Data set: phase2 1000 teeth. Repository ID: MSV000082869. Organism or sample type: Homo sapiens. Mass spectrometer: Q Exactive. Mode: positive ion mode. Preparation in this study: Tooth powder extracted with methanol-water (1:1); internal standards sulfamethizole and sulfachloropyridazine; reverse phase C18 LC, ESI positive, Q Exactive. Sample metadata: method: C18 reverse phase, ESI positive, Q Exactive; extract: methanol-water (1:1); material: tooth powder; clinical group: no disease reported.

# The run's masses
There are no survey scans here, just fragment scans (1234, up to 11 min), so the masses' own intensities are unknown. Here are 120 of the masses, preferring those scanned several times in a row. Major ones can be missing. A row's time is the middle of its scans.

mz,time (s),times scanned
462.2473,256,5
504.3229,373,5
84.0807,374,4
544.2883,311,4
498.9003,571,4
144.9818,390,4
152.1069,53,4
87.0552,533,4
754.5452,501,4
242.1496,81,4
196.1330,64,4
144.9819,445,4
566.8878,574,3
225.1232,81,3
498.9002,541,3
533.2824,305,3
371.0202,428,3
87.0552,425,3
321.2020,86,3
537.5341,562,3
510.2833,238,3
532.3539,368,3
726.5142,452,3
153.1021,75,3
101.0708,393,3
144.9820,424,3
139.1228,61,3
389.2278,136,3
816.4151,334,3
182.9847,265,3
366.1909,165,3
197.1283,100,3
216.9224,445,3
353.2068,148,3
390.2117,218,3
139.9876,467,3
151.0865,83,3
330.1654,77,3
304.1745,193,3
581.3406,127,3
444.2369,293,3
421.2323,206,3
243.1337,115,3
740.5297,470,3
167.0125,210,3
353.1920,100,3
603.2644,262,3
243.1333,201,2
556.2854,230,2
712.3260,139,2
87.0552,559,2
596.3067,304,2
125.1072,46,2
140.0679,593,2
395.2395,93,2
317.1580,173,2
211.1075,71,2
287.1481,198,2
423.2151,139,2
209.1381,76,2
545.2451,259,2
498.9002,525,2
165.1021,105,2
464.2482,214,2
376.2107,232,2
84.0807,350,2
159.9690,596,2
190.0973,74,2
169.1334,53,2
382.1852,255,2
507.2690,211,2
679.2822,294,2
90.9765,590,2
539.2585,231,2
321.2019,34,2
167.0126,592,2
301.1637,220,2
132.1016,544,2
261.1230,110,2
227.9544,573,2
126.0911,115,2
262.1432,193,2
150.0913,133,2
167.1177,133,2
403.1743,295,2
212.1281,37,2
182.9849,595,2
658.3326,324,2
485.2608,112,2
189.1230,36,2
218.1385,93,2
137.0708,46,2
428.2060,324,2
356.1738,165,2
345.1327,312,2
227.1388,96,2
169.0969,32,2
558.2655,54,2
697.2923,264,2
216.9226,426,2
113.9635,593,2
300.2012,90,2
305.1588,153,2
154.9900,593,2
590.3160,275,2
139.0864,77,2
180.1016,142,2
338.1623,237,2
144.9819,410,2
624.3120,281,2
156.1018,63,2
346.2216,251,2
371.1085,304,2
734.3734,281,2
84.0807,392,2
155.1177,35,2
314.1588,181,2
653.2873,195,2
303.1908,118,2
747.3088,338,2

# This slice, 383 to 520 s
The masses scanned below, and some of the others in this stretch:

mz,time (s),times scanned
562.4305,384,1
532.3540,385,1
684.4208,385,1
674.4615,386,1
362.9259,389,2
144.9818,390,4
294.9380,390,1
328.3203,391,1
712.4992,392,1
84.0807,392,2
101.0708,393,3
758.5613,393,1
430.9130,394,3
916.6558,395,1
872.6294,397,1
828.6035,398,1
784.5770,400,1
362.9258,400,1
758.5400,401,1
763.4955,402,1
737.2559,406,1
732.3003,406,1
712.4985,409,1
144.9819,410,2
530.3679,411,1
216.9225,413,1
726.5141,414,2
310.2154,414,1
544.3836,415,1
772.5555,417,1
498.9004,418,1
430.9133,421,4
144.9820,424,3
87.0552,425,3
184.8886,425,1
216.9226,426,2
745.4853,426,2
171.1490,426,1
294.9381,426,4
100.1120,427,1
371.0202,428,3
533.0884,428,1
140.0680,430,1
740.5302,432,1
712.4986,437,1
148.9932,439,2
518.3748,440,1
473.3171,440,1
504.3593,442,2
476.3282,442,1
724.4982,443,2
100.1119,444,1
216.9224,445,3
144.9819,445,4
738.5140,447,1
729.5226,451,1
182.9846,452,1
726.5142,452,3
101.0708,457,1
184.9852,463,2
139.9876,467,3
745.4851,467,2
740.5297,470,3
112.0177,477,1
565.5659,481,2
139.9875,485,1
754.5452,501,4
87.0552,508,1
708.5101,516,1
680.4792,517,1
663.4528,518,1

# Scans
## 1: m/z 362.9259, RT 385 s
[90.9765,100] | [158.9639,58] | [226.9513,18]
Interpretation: Reads as salt cluster ion.

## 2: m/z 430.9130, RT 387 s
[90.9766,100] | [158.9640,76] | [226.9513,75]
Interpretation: Reads as salt cluster ion.

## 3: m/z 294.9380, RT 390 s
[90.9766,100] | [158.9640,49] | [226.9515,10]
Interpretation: Reads as salt cluster ion.

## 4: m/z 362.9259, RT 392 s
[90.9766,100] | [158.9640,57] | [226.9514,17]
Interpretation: Reads as salt cluster ion.

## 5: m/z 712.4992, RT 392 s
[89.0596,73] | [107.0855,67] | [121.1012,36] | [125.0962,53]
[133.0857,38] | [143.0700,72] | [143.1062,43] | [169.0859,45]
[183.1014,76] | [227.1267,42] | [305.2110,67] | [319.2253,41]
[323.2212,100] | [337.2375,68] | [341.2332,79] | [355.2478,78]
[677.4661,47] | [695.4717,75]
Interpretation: Ion C39H70NO10+, likely [M+NH4]+ of C39H66O10; structure open.
Annotated peaks: m/z 107.0855 C8H11+; m/z 121.1012 C9H13+; m/z 125.0962 C8H13O+; m/z 143.0700 C7H11O3+; m/z 143.1062 C8H15O2+; m/z 169.0859 C9H13O3+; m/z 183.1014 C10H15O3+; m/z 227.1267 C12H19O4+; m/z 305.2110 C19H29O3+; m/z 319.2253 C20H31O3+; m/z 323.2212 C19H31O4+; m/z 337.2375 C20H33O4+; m/z 341.2332 C19H33O5+; m/z 355.2478 C20H35O5+; m/z 677.4661 C39H65O9+ (loss of H2O + NH3); m/z 695.4717 C39H67O10+ (loss of NH3)

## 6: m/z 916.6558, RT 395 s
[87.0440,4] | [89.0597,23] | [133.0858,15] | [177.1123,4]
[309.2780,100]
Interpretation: Likely CCCCCCCCC=CCCCCCCCC(=O)OCCOCCOCCOCCOCCOCCOCCOCCOCCOCCOCCOCCOCCOCCO or a close isomer (C46H90O16, [M+NH4]+).
Annotated peaks: m/z 87.0440 C4H7O2+; m/z 89.0597 C4H9O2+; m/z 133.0858 C6H13O3+; m/z 177.1123 C8H17O4+; m/z 309.2780 C20H37O2+

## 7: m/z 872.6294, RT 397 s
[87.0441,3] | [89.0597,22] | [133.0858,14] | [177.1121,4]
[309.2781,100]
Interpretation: Ion C44H90NO15+, likely [M+NH4]+ of C44H86O15; structure open.
Annotated peaks: m/z 89.0597 C4H9O2+; m/z 133.0858 C6H13O3+; m/z 309.2781 C20H37O2+
Chance of each structure for C44H86O15 [M+NH4]+: CCCCCCCCC=CCCCCCCCC(=O)OCCOCCOCCOCCOCCOCCOCCOCCOCCOCCOCCOCCOCCO (in silico) 0.20; none of these 0.80

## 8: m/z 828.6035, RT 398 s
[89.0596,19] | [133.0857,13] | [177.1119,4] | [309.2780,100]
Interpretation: [M+NH4]+ of C42H82O14; a weak lead is CCCCCCCCC=CCCCCCCCC(=O)OCCOCCOCCOCCOCCOCCOCCOCCOCCOCCOCCOCCO or something close to it.
Annotated peaks: m/z 89.0596 C4H9O2+; m/z 133.0857 C6H13O3+; m/z 309.2780 C20H37O2+

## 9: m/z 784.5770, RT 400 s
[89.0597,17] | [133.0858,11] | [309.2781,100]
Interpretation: Ion C40H82NO13+, likely [M+NH4]+ of C40H78O13; structure open.
Annotated peaks: m/z 89.0597 C4H9O2+; m/z 133.0858 C6H13O3+; m/z 309.2781 C20H37O2+
Chance of each structure for C40H78O13 [M+NH4]+: CCCCCCCCC=CCCCCCCCC(=O)OCCOCCOCCOCCOCCOCCOCCOCCOCCOCCOCCO (in silico) 0.20; none of these 0.80

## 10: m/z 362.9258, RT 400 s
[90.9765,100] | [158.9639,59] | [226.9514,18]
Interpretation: Reads as salt cluster ion.

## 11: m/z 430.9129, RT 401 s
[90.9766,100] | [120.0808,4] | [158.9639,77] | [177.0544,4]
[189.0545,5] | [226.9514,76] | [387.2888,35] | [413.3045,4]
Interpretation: Reads as salt cluster ion.

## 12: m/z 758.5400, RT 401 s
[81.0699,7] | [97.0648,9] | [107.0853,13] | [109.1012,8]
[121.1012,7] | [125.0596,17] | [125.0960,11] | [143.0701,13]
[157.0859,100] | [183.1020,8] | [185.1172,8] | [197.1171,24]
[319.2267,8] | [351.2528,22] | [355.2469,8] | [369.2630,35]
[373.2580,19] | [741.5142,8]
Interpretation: Ion C41H76NO11+, likely [M+NH4]+ of C41H72O11; structure open.
Annotated peaks: m/z 81.0699 C6H9+; m/z 97.0648 C6H9O+; m/z 107.0853 C8H11+; m/z 109.1012 C8H13+; m/z 121.1012 C9H13+; m/z 125.0596 C7H9O2+; m/z 125.0960 C8H13O+; m/z 143.0701 C7H11O3+; m/z 157.0859 C8H13O3+; m/z 183.1020 C10H15O3+; m/z 185.1172 C10H17O3+; m/z 197.1171 C11H17O3+; m/z 319.2267 C20H31O3+; m/z 351.2528 C21H35O4+; m/z 355.2469 C20H35O5+; m/z 369.2630 C21H37O5+; m/z 373.2580 C20H37O6+; m/z 741.5142 C41H73O11+ (loss of NH3)

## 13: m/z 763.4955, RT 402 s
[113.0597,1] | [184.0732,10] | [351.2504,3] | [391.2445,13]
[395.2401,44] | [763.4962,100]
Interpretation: Appears at about the same time as scan 12, and together they fit one molecule, C41H72O11, as [M+NH4]+ there and [M+Na]+ here. That would make the ion C41H72NaO11+.
Annotated peaks: m/z 391.2445 C21H36NaO5+; m/z 763.4962 C41H72NaO11+ precursor

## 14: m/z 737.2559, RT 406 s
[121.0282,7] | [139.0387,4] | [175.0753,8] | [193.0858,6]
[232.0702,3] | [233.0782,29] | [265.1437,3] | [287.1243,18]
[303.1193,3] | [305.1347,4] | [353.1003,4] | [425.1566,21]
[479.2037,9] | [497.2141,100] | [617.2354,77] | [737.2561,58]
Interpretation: Ranked ion formulas (unconfirmed): C35H46O15P+, score 0.12.

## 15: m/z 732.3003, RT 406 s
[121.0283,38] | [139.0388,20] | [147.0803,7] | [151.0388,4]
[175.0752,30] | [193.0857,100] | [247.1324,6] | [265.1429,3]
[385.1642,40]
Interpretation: Ranked ion formulas (unconfirmed): C40H46NO12+, score 0.15.

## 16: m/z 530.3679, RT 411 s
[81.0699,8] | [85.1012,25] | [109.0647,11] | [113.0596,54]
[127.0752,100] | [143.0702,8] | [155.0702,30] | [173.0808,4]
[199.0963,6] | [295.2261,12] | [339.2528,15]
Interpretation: Ion C28H52NO8+, likely [M+NH4]+ of C28H48O8; structure open.
Annotated peaks: m/z 81.0699 C6H9+; m/z 85.1012 C6H13+; m/z 109.0647 C7H9O+; m/z 113.0596 C6H9O2+; m/z 127.0752 C7H11O2+; m/z 143.0702 C7H11O3+; m/z 155.0702 C8H11O3+; m/z 199.0963 C10H15O4+; m/z 295.2261 C18H31O3+; m/z 339.2528 C20H35O4+

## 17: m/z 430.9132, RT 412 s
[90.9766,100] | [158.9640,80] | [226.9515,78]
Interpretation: Reads as salt cluster ion.

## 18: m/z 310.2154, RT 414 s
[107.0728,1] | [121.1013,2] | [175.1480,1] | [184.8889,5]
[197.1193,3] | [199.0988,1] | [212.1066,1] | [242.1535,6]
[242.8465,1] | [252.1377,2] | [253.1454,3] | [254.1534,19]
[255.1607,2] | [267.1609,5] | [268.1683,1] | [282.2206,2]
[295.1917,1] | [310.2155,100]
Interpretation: Ion C21H28NO+, likely [M+H]+ of C21H27NO; structure open.
Annotated peaks: m/z 121.1013 C9H13+; m/z 197.1193 C14H15N+•; m/z 212.1066 C14H14NO+ (loss of C7H14); m/z 242.1535 C16H20NO+ (loss of C5H8); m/z 252.1377 C17H18NO+ (loss of C4H10); m/z 253.1454 C17H19NO+•; m/z 254.1534 C17H20NO+ (loss of C4H8); m/z 255.1607 C17H21NO+•; m/z 267.1609 C18H21NO+•; m/z 282.2206 C20H28N+ (loss of CO); m/z 310.2155 C21H28NO+ precursor

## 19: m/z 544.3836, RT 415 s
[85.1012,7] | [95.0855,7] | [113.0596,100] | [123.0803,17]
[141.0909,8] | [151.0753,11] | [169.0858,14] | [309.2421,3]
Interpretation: Ion C29H54NO8+, likely [M+NH4]+ of C29H50O8; structure open. A better scan would help confirm this.
Annotated peaks: m/z 85.1012 C6H13+; m/z 95.0855 C7H11+; m/z 113.0596 C6H9O2+; m/z 123.0803 C8H11O+; m/z 141.0909 C8H13O2+; m/z 151.0753 C9H11O2+; m/z 169.0858 C9H13O3+

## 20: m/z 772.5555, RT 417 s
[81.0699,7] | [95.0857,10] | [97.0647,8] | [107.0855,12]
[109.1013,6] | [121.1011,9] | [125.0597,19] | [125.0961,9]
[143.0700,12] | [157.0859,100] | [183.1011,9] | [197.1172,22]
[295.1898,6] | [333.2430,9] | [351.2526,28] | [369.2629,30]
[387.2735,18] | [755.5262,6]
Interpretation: Small ions: 121.1011 C9H13+, 109.1013 C8H13+, 107.0855 C8H11+, 95.0857 C7H11+, 81.0699 C6H9+.

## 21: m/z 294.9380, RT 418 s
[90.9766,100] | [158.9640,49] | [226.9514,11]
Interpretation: Reads as salt cluster ion.

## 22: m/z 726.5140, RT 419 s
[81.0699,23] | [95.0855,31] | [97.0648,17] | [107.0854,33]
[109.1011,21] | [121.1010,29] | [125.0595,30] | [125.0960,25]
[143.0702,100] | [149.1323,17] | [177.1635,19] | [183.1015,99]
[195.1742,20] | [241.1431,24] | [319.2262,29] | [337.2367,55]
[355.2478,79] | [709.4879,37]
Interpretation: The ion is C40H72NO10+.
Annotated peaks: m/z 81.0699 C6H9+; m/z 95.0855 C7H11+; m/z 97.0648 C6H9O+; m/z 107.0854 C8H11+; m/z 109.1011 C8H13+; m/z 121.1010 C9H13+; m/z 125.0595 C7H9O2+; m/z 125.0960 C8H13O+; m/z 143.0702 C7H11O3+; m/z 149.1323 C11H17+; m/z 177.1635 C13H21+; m/z 183.1015 C10H15O3+; m/z 195.1742 C13H23O+; m/z 241.1431 C13H21O4+; m/z 319.2262 C20H31O3+; m/z 337.2367 C20H33O4+; m/z 355.2478 C20H35O5+; m/z 709.4879 C40H69O10+ (loss of NH3)

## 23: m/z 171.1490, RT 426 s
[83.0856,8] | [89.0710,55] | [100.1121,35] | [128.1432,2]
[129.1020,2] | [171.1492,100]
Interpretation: Ion C9H19N2O+, likely [M+H]+ of C9H18N2O; structure open.
Annotated peaks: m/z 83.0856 C6H11+ (loss of C3H8N2O); m/z 89.0710 C3H9N2O+ (loss of C6H10); m/z 100.1121 C6H14N+ (loss of C3H5NO); m/z 129.1020 C6H13N2O+ (loss of C3H6); m/z 171.1492 C9H19N2O+ precursor
Chance of each structure for C9H18N2O [M+H]+: 1-Cyclohexyl-3-ethylurea, CCNC(=O)NC1CCCCC1 0.24; 2-amino-N-cyclohexylpropanamide, CC(N)C(=O)NC1CCCCC1 0.07; none of these 0.69

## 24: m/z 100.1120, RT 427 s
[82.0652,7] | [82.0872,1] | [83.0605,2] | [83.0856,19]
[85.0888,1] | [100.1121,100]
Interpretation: The ion is C6H14N+.
Annotated peaks: m/z 83.0856 C6H11+ (loss of NH3); m/z 100.1121 C6H14N+ precursor

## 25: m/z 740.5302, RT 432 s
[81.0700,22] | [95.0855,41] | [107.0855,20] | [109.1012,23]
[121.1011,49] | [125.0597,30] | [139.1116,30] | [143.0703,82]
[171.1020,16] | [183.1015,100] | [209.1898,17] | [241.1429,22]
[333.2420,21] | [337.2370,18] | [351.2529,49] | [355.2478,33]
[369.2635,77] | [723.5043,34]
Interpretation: Ion C41H74NO10+, likely [M+NH4]+ of C41H70O10; structure open.
Annotated peaks: m/z 81.0700 C6H9+; m/z 95.0855 C7H11+; m/z 107.0855 C8H11+; m/z 109.1012 C8H13+; m/z 121.1011 C9H13+; m/z 125.0597 C7H9O2+; m/z 139.1116 C9H15O+; m/z 143.0703 C7H11O3+; m/z 171.1020 C9H15O3+; m/z 183.1015 C10H15O3+; m/z 209.1898 C14H25O+; m/z 241.1429 C13H21O4+; m/z 333.2420 C21H33O3+; m/z 337.2370 C20H33O4+; m/z 351.2529 C21H35O4+; m/z 355.2478 C20H35O5+; m/z 369.2635 C21H37O5+; m/z 723.5043 C41H71O10+ (loss of NH3)

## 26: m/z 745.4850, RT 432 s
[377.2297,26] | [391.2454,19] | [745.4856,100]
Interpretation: Ion formula probably C41H70NaO10+.

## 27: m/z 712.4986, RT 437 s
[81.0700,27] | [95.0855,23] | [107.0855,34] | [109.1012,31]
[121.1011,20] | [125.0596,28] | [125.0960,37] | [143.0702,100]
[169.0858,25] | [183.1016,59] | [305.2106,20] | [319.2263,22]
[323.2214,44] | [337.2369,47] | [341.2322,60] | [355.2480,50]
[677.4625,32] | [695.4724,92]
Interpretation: Ion C39H70NO10+, likely [M+NH4]+ of C39H66O10; structure open.
Annotated peaks: m/z 81.0700 C6H9+; m/z 95.0855 C7H11+; m/z 107.0855 C8H11+; m/z 109.1012 C8H13+; m/z 121.1011 C9H13+; m/z 125.0596 C7H9O2+; m/z 125.0960 C8H13O+; m/z 143.0702 C7H11O3+; m/z 169.0858 C9H13O3+; m/z 183.1016 C10H15O3+; m/z 305.2106 C19H29O3+; m/z 319.2263 C20H31O3+; m/z 323.2214 C19H31O4+; m/z 337.2369 C20H33O4+; m/z 341.2322 C19H33O5+; m/z 355.2480 C20H35O5+; m/z 677.4625 C39H65O9+ (loss of H2O + NH3); m/z 695.4724 C39H67O10+ (loss of NH3)

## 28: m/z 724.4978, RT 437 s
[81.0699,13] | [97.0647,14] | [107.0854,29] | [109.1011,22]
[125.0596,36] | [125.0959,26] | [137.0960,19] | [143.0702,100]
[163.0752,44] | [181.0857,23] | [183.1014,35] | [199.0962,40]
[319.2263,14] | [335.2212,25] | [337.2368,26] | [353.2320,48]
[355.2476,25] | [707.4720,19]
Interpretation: Ion C40H70NO10+, likely [M+NH4]+ of C40H66O10; structure open.
Annotated peaks: m/z 81.0699 C6H9+; m/z 97.0647 C6H9O+; m/z 107.0854 C8H11+; m/z 109.1011 C8H13+; m/z 125.0596 C7H9O2+; m/z 125.0959 C8H13O+; m/z 137.0960 C9H13O+; m/z 143.0702 C7H11O3+; m/z 163.0752 C10H11O2+; m/z 181.0857 C10H13O3+; m/z 183.1014 C10H15O3+; m/z 199.0962 C10H15O4+; m/z 319.2263 C20H31O3+; m/z 335.2212 C20H31O4+; m/z 337.2368 C20H33O4+; m/z 353.2320 C20H33O5+; m/z 355.2476 C20H35O5+; m/z 707.4720 C40H67O10+ (loss of NH3)

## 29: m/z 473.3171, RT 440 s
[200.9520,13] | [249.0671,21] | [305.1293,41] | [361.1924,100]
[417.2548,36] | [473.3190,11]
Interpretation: Ion C29H46O3P+, likely [M+H]+ of C29H45O3P; structure open. Likely class: Benzene and substituted derivatives.
Annotated peaks: m/z 249.0671 C13H14O3P+; m/z 305.1293 C17H22O3P+; m/z 361.1924 C21H30O3P+; m/z 417.2548 C25H38O3P+ (loss of C4H8); m/z 473.3190 C29H46O3P+ precursor
Chance of each structure for C29H45O3P [M+H]+: CC(C)(C)c1ccc(OP(C)(=O)Oc2ccc(C(C)(C)C)cc2C(C)(C)C)c(C(C)(C)C)c1 0.25; bis(2,4-ditert-butylphenyl) methyl phosphite, COP(Oc1ccc(C(C)(C)C)cc1C(C)(C)C)Oc1ccc(C(C)(C)C)cc1C(C)(C)C 0.14; Cc1cc(C(C)(C)C)c(OP(O)Oc2ccc(C(C)(C)C)cc2C(C)(C)C)c(C(C)(C)C)c1 0.11; none of these 0.50

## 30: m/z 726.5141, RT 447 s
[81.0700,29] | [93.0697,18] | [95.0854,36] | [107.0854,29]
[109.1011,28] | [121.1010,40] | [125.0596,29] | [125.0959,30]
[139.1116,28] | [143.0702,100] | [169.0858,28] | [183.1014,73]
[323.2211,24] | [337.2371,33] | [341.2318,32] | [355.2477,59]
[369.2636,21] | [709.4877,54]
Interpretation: The ion is C40H72NO10+.
Annotated peaks: m/z 81.0700 C6H9+; m/z 93.0697 C7H9+; m/z 95.0854 C7H11+; m/z 107.0854 C8H11+; m/z 109.1011 C8H13+; m/z 121.1010 C9H13+; m/z 125.0596 C7H9O2+; m/z 125.0959 C8H13O+; m/z 139.1116 C9H15O+; m/z 143.0702 C7H11O3+; m/z 169.0858 C9H13O3+; m/z 183.1014 C10H15O3+; m/z 323.2211 C19H31O4+; m/z 337.2371 C20H33O4+; m/z 341.2318 C19H33O5+; m/z 355.2477 C20H35O5+; m/z 369.2636 C21H37O5+; m/z 709.4877 C40H69O10+ (loss of NH3)

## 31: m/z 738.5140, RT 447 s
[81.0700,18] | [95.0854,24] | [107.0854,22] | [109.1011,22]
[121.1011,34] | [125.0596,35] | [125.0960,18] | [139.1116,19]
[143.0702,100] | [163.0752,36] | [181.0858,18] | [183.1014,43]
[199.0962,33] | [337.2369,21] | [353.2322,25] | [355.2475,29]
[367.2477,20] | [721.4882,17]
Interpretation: Ion C41H72NO10+, likely [M+NH4]+ of C41H68O10; structure open.
Annotated peaks: m/z 81.0700 C6H9+; m/z 95.0854 C7H11+; m/z 107.0854 C8H11+; m/z 109.1011 C8H13+; m/z 121.1011 C9H13+; m/z 125.0596 C7H9O2+; m/z 125.0960 C8H13O+; m/z 139.1116 C9H15O+; m/z 143.0702 C7H11O3+; m/z 163.0752 C10H11O2+; m/z 181.0858 C10H13O3+; m/z 183.1014 C10H15O3+; m/z 199.0962 C10H15O4+; m/z 337.2369 C20H33O4+; m/z 353.2322 C20H33O5+; m/z 355.2475 C20H35O5+; m/z 367.2477 C21H35O5+; m/z 721.4882 C41H69O10+ (loss of NH3)

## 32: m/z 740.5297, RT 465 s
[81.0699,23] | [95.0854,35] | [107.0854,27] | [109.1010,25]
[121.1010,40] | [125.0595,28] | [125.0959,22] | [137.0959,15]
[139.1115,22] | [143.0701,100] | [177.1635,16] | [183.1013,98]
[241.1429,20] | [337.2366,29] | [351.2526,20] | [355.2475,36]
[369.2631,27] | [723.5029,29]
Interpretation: Ion C41H74NO10+, likely [M+NH4]+ of C41H70O10; structure open.
Annotated peaks: m/z 81.0699 C6H9+; m/z 95.0854 C7H11+; m/z 107.0854 C8H11+; m/z 109.1010 C8H13+; m/z 121.1010 C9H13+; m/z 125.0595 C7H9O2+; m/z 125.0959 C8H13O+; m/z 137.0959 C9H13O+; m/z 139.1115 C9H15O+; m/z 143.0701 C7H11O3+; m/z 177.1635 C13H21+; m/z 183.1013 C10H15O3+; m/z 241.1429 C13H21O4+; m/z 337.2366 C20H33O4+; m/z 351.2526 C21H35O4+; m/z 355.2475 C20H35O5+; m/z 369.2631 C21H37O5+; m/z 723.5029 C41H71O10+ (loss of NH3)

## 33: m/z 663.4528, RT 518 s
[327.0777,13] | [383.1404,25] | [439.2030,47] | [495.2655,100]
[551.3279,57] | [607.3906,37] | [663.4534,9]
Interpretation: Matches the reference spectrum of Tris(2,4-di-tert-butylphenyl)phosphate. Formula C42H63O4P, ion [M+H]+, structure CC(C)(C)c1ccc(OP(=O)(Oc2ccc(C(C)(C)C)cc2C(C)(C)C)Oc2ccc(C(C)(C)C)cc2C(C)(C)C)c(C(C)(C)C)c1.
Annotated peaks: m/z 383.1404 C22H24O4P+; m/z 439.2030 C26H32O4P+; m/z 495.2655 C30H40O4P+; m/z 551.3279 C34H48O4P+; m/z 607.3906 C38H56O4P+ (loss of C4H8); m/z 663.4534 C42H64O4P+ precursor

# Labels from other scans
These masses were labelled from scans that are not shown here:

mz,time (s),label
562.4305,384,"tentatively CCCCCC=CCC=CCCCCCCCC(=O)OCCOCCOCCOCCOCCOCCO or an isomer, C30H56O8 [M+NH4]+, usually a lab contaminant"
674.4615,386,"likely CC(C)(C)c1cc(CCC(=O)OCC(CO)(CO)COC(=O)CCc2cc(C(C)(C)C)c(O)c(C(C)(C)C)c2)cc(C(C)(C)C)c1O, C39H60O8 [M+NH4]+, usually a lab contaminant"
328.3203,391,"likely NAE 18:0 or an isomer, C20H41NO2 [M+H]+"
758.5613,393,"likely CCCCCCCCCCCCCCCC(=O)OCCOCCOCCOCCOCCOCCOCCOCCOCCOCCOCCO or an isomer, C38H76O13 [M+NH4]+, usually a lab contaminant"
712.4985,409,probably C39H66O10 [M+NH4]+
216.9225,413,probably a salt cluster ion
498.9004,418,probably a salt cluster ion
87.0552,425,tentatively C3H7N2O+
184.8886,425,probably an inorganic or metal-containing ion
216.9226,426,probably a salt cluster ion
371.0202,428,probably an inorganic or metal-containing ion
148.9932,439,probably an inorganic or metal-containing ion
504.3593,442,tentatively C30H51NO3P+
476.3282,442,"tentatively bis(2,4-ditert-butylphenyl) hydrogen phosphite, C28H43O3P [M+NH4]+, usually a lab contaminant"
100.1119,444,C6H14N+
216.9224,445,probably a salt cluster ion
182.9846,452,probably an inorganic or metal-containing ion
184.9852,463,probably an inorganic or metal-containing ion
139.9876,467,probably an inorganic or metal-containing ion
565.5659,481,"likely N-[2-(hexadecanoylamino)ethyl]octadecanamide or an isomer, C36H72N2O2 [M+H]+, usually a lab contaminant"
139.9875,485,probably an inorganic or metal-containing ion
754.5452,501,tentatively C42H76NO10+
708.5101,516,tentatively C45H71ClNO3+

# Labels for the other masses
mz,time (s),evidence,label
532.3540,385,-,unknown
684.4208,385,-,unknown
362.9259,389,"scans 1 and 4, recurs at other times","probably a salt cluster ion (perhaps background, or a peak's tail)"
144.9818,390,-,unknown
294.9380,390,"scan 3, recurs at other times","probably a salt cluster ion (perhaps background, or a peak's tail)"
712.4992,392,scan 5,probably C39H66O10 [M+NH4]+
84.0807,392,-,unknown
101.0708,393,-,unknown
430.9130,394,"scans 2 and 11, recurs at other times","probably a salt cluster ion (perhaps background, or a peak's tail)"
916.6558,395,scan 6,"likely CCCCCCCCC=CCCCCCCCC(=O)OCCOCCOCCOCCOCCOCCOCCOCCOCCOCCOCCOCCOCCOCCO or an isomer, C46H90O16 [M+NH4]+, usually a lab contaminant"
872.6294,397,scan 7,probably C44H86O15 [M+NH4]+
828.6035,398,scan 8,"tentatively CCCCCCCCC=CCCCCCCCC(=O)OCCOCCOCCOCCOCCOCCOCCOCCOCCOCCOCCOCCO or an isomer, C42H82O14 [M+NH4]+, usually a lab contaminant"
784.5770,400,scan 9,probably C40H78O13 [M+NH4]+
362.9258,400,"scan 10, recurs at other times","probably a salt cluster ion (perhaps background, or a peak's tail)"
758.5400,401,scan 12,probably C41H72O11 [M+NH4]+
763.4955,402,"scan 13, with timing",probably [M+Na]+ of the molecule that gives 758.5400 (C41H72O11)
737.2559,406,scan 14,unknown
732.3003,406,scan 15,unknown
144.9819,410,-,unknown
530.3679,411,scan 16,probably C28H48O8 [M+NH4]+
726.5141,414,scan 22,C40H72NO10+
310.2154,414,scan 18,probably C21H27NO [M+H]+
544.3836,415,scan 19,probably C29H50O8 [M+NH4]+
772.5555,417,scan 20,unknown
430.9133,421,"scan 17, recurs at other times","probably a salt cluster ion (perhaps background, or a peak's tail)"
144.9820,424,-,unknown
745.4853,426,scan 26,tentatively C41H70NaO10+
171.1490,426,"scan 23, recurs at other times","probably C9H18N2O [M+H]+ (perhaps background, or a peak's tail)"
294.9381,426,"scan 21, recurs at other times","probably a salt cluster ion (perhaps background, or a peak's tail)"
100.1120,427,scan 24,C6H14N+
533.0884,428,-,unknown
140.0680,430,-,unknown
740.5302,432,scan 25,probably C41H70O10 [M+NH4]+
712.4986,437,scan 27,probably C39H66O10 [M+NH4]+
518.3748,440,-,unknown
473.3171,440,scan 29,probably C29H45O3P [M+H]+
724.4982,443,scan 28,probably C40H66O10 [M+NH4]+
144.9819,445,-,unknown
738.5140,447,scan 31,probably C41H68O10 [M+NH4]+
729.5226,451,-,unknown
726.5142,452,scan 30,C40H72NO10+
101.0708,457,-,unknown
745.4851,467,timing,probably [M+Na]+ of the molecule that gives 740.5297 (C41H70O10)
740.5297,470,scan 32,probably C41H70O10 [M+NH4]+
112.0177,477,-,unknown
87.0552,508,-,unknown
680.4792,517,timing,"probably [M+NH4]+ of the molecule that gives 663.4528 (putatively Tris(2,4-di-tert-butylphenyl)phosphate), usually a lab contaminant"
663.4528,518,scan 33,"putatively Tris(2,4-di-tert-butylphenyl)phosphate, C42H63O4P [M+H]+, usually a lab contaminant"

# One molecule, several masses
- At 401 s, 2 masses probably come from one molecule, C41H72O11: 758.5400 [M+NH4]+ and 763.4955 [M+Na]+.
- At 470 s, 2 masses probably come from one molecule, C41H70O10: 740.5297 [M+NH4]+ and 745.4851 [M+Na]+.
- At 518 s, 2 masses probably come from one molecule, putatively Tris(2,4-di-tert-butylphenyl)phosphate (C42H63O4P), usually a lab contaminant: 663.4528 [M+H]+ and 680.4792 [M+NH4]+.